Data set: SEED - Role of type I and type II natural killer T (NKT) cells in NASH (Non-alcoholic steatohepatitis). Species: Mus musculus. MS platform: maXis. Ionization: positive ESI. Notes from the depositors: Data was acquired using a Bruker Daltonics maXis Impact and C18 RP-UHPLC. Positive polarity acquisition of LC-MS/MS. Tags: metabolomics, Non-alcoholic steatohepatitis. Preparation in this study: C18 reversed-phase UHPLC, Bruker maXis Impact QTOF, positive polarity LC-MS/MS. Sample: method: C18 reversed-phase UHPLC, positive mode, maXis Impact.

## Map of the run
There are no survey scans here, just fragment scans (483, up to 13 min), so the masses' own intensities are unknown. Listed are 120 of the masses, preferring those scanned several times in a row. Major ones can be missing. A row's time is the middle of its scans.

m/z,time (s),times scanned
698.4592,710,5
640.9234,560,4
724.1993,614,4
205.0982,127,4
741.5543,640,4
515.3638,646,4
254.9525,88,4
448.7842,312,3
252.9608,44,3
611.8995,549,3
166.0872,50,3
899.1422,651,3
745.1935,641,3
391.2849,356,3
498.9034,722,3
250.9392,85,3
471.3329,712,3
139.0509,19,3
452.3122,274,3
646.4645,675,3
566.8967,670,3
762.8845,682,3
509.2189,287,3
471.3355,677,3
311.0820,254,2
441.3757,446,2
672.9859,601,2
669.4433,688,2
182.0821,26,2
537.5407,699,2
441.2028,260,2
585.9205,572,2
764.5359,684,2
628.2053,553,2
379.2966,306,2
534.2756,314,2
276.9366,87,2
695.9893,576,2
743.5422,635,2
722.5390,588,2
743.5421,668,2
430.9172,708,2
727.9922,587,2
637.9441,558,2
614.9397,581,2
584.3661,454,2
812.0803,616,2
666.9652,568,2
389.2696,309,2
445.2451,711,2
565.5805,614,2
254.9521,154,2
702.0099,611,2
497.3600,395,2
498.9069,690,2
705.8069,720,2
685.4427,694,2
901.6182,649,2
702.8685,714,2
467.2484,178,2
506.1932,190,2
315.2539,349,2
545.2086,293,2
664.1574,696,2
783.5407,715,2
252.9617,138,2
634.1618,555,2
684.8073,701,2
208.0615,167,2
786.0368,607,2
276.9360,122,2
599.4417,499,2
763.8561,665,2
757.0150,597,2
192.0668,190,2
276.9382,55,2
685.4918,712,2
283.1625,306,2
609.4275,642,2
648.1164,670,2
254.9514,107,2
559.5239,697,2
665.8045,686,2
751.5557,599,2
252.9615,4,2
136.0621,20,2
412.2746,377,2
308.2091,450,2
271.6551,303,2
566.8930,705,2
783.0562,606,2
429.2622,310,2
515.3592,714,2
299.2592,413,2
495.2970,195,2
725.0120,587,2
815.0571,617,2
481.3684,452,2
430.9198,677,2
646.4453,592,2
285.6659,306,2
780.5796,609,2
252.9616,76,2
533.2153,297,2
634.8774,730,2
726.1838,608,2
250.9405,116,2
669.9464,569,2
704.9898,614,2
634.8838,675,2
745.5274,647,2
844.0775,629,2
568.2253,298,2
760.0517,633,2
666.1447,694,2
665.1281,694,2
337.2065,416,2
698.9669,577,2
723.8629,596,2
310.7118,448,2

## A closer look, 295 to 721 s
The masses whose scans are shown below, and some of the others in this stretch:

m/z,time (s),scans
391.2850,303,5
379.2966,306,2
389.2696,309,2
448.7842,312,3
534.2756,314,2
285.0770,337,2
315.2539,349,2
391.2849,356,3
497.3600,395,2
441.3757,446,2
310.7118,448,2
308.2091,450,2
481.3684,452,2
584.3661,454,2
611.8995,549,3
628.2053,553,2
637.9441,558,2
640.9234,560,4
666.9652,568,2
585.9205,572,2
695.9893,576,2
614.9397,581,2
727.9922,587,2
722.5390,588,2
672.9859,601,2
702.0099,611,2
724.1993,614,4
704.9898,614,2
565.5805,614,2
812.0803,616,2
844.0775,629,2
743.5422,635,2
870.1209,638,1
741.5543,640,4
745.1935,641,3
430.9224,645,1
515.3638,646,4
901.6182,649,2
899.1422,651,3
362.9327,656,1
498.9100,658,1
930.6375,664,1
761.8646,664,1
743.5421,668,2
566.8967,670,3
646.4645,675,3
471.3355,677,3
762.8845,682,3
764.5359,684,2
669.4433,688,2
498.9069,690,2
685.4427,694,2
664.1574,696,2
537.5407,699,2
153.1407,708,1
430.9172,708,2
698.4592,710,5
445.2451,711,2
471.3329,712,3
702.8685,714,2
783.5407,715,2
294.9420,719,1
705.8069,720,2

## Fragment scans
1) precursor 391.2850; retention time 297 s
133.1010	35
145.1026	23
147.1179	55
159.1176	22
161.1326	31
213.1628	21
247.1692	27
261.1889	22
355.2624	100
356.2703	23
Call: Ion C24H39O4+, likely [M+H]+ of C24H38O4; structure open.
Peaks:
  133.1010: C10H13+
  145.1026: C11H13+
  147.1179: C11H15+
  159.1176: C12H15+
  161.1326: C12H17+
  213.1628: C16H21+ (C8H18O4 lost)
  247.1692: C16H23O2+ (C8H16O2 lost)
  355.2624: C24H35O2+ (2 H2O lost)
Ranked candidates:
  CC(CCC(=O)O)C1CCC2C3CC(=O)C4CC(O)CCC4(C)C3CCC12C as [M+H]+ (0.16)
  3beta,7beta-Dihydroxychol-5-en-24-oic Acid, CC(CCC(=O)O)C1CCC2C3C(O)C=C4CC(O)CCC4(C)C3CCC12C as [M+H]+ (0.06)
  Muricholic acid, CC(CCC(=O)O)C1CCC2C3C(O)C(O)C4CC(O)CCC4(C)C3CCC12C as [M+H-H2O]+ (0.04)
  12alpha-hydroxy-3-oxo-5beta-cholan-24-oate, CC(CCC(=O)O)C1CCC2C3CCC4CC(=O)CCC4(C)C3CC(O)C12C as [M+H]+ (0.04)
  other (0.70)

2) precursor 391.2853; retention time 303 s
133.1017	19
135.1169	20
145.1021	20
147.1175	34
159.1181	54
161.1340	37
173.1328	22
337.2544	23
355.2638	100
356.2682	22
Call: Ion C24H39O4+, likely [M+H]+ of C24H38O4; structure open.
Peaks:
  133.1017: C10H13+
  135.1169: C10H15+
  145.1021: C11H13+
  147.1175: C11H15+
  159.1181: C12H15+
  161.1340: C12H17+
  173.1328: C13H17+
  337.2544: C24H33O+ (3 H2O lost)
  355.2638: C24H35O2+ (2 H2O lost)
Ranked candidates:
  CC(CCC(=O)O)C1CCC2C3CC(=O)C4CC(O)CCC4(C)C3CCC12C as [M+H]+ (0.16)
  3beta,7beta-Dihydroxychol-5-en-24-oic Acid, CC(CCC(=O)O)C1CCC2C3C(O)C=C4CC(O)CCC4(C)C3CCC12C as [M+H]+ (0.06)
  Muricholic acid, CC(CCC(=O)O)C1CCC2C3C(O)C(O)C4CC(O)CCC4(C)C3CCC12C as [M+H-H2O]+ (0.04)
  12alpha-hydroxy-3-oxo-5beta-cholan-24-oate, CC(CCC(=O)O)C1CCC2C3CCC4CC(=O)CCC4(C)C3CC(O)C12C as [M+H]+ (0.04)
  other (0.70)

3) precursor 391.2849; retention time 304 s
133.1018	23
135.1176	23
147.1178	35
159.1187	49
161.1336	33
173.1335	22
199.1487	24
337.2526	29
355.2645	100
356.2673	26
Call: Ion C24H39O4+, likely [M+H]+ of C24H38O4; structure open. Likely class: Steroids and steroid derivatives.
Peaks:
  133.1018: C10H13+
  135.1176: C10H15+
  147.1178: C11H15+
  159.1187: C12H15+
  161.1336: C12H17+
  173.1335: C13H17+
  199.1487: C15H19+ (C9H20O4 lost)
  337.2526: C24H33O+ (3 H2O lost)
  355.2645: C24H35O2+ (2 H2O lost)
Ranked candidates:
  CC(CCC(=O)O)C1CCC2C3CC(=O)C4CC(O)CCC4(C)C3CCC12C as [M+H]+ (0.16)
  3beta,7beta-Dihydroxychol-5-en-24-oic Acid, CC(CCC(=O)O)C1CCC2C3C(O)C=C4CC(O)CCC4(C)C3CCC12C as [M+H]+ (0.06)
  Muricholic acid, CC(CCC(=O)O)C1CCC2C3C(O)C(O)C4CC(O)CCC4(C)C3CCC12C as [M+H-H2O]+ (0.04)
  12alpha-hydroxy-3-oxo-5beta-cholan-24-oate, CC(CCC(=O)O)C1CCC2C3CCC4CC(=O)CCC4(C)C3CC(O)C12C as [M+H]+ (0.04)
  other (0.70)

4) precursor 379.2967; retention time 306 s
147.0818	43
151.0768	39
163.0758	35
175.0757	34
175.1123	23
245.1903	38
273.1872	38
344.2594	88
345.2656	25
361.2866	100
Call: Ion C22H39N2O3+, likely [M+H]+ of C22H38N2O3; structure open.
Peaks:
  147.0818: C10H11O+
  151.0768: C9H11O2+
  163.0758: C10H11O2+
  175.0757: C11H11O2+
  175.1123: C12H15O+
  245.1903: C17H25O+ (C5H14N2O2 lost)
  344.2594: C22H34NO2+ (H2O + NH3 lost)
  361.2866: C22H37N2O2+ (H2O lost)

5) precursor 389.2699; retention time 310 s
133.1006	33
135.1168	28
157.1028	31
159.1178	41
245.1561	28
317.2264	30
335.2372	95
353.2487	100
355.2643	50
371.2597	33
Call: The ion is C24H37O4+.
Peaks:
  133.1006: C10H13+
  135.1168: C10H15+
  157.1028: C12H13+
  159.1178: C12H15+
  245.1561: C16H21O2+ (C8H16O2 lost)
  317.2264: C24H29+
  335.2372: C24H31O+ (3 H2O lost)
  353.2487: C24H33O2+ (2 H2O lost)
  371.2597: C24H35O3+ (H2O lost)

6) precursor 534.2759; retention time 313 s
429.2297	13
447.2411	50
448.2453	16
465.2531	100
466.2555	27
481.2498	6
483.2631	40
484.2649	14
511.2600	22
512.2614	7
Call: Ranked ion formulas (unconfirmed): C25H44NO9S+, score 0.11.

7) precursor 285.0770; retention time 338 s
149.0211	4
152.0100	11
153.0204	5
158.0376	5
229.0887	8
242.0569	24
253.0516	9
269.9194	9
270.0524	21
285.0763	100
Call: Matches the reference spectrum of biochanin A. Formula C16H12O5, ion [M+H]+, structure COc1ccc(-c2coc3cc(O)cc(O)c3c2=O)cc1.
Peaks:
  229.0887: C14H13O3+ (C2O2 lost)
  253.0516: C15H9O4+ (CH4O lost)
  285.0763: C16H13O5+ precursor

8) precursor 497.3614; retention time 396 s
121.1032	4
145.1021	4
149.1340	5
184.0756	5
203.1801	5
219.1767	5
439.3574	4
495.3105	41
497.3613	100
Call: Best ion formula, uncertain: C32H49O4+. This scan alone may not settle the call.

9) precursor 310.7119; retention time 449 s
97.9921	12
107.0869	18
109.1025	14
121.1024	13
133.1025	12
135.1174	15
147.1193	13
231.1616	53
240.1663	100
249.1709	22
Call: Small ions: 109.1025 C8H13+, 107.0869 C8H11+.

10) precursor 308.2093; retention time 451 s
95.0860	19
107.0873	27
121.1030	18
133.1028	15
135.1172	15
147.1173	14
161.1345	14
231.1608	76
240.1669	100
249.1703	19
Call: Small ions: 121.1030 C9H13+, 107.0873 C8H11+, 95.0860 C7H11+.

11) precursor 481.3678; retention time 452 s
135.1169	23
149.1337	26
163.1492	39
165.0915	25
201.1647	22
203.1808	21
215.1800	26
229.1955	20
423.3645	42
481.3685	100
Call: Ion C30H50NaO3+, likely [M+Na]+ of C30H50O3; structure open.
Peaks:
  135.1169: C10H15+
  149.1337: C11H17+
  163.1492: C12H19+
  165.0915: C10H13O2+
  201.1647: C15H21+
  203.1808: C15H23+
  215.1800: C16H23+
  481.3685: C30H50NaO3+ precursor

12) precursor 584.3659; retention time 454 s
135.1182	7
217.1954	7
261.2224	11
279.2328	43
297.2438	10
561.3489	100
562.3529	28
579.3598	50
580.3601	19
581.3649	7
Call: Small ions: 135.1182 C10H15+.

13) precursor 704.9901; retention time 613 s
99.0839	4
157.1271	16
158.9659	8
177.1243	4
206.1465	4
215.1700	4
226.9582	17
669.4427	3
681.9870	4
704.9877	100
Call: Ranked ion formulas (unconfirmed): C19H22BrF3KN4O14+, score 1.00. Top candidate: [M+K]+ of C19H22BrF3N4O14. Under C19H22BrF3KN4O14+: assigned ions: 206.1465 C9H18F2N3+, 177.1243 C7H17N2O3+.

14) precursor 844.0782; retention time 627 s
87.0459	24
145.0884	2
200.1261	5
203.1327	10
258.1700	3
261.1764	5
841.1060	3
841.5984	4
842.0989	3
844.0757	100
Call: Small ions: 87.0459 C4H7O2+.

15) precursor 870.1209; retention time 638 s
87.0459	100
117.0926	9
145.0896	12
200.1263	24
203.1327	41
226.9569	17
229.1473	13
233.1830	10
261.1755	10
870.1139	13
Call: Small ions: 117.0926 C6H13O2+, 87.0459 C4H7O2+.

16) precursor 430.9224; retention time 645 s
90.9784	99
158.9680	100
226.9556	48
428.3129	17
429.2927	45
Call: Reads as inorganic or metal-containing ion.

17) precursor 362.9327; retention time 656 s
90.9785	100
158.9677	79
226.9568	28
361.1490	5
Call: Likely salt cluster ion: C2H9O10SNa6+.

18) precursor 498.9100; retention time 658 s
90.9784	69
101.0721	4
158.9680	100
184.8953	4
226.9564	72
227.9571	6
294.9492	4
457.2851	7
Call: Reads as inorganic or metal-containing ion.

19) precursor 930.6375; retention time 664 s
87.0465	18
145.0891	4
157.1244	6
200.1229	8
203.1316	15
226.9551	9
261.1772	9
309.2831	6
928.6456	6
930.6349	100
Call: Small ions: 157.1244 C9H17O2+.

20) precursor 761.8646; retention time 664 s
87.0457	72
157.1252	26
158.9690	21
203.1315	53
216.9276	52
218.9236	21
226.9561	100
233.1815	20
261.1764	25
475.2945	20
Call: Small ions: 87.0457 C4H7O2+.

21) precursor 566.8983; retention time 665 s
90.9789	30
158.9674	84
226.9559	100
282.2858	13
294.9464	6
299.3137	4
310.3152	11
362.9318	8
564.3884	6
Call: Reads as inorganic or metal-containing ion.

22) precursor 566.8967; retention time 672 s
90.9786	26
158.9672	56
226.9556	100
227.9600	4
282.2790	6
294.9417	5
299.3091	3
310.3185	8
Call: Reads as inorganic or metal-containing ion.

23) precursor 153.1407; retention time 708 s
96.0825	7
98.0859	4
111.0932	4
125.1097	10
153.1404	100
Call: Best ion formula, uncertain: C9H17N2+. This scan alone may not settle the call.

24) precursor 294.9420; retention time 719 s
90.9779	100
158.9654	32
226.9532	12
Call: Reads as salt cluster ion.

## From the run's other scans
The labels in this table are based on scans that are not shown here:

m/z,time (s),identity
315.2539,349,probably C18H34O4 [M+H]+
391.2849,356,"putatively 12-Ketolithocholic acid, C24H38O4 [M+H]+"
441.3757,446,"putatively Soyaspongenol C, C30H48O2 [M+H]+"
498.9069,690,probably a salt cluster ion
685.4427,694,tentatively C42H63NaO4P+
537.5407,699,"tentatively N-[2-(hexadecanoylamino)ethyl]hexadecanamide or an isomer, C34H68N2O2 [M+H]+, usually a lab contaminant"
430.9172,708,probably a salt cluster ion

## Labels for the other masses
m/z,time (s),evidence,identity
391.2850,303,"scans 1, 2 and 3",probably C24H38O4 [M+H]+
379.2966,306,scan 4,probably C22H38N2O3 [M+H]+
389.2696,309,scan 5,C24H37O4+
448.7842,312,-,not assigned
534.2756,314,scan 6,not assigned
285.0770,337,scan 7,"putatively biochanin A, C16H12O5 [M+H]+"
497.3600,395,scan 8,tentatively C32H49O4+
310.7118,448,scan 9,not assigned
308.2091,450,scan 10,not assigned
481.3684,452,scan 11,probably C30H50O3 [M+Na]+
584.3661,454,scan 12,not assigned
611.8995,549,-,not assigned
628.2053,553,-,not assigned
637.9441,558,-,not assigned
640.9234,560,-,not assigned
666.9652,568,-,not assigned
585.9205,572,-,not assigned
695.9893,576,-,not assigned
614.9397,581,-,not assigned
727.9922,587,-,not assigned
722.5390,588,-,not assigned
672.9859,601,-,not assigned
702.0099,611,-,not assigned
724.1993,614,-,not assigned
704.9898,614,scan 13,not assigned
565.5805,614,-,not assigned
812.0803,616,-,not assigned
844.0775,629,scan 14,not assigned
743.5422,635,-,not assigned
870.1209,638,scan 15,not assigned
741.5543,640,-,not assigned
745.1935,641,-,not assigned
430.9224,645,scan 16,probably an inorganic or metal-containing ion
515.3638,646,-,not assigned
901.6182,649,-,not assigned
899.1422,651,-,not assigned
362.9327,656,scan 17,probably a salt cluster ion
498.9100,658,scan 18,probably an inorganic or metal-containing ion
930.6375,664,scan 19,not assigned
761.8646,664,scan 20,not assigned
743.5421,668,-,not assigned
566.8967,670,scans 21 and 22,probably an inorganic or metal-containing ion
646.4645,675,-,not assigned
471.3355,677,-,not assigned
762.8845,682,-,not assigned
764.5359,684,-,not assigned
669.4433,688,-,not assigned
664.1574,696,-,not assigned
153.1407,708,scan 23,tentatively C9H17N2+
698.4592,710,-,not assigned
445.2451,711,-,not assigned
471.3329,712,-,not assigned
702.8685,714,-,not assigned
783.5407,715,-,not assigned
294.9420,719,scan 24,probably a salt cluster ion
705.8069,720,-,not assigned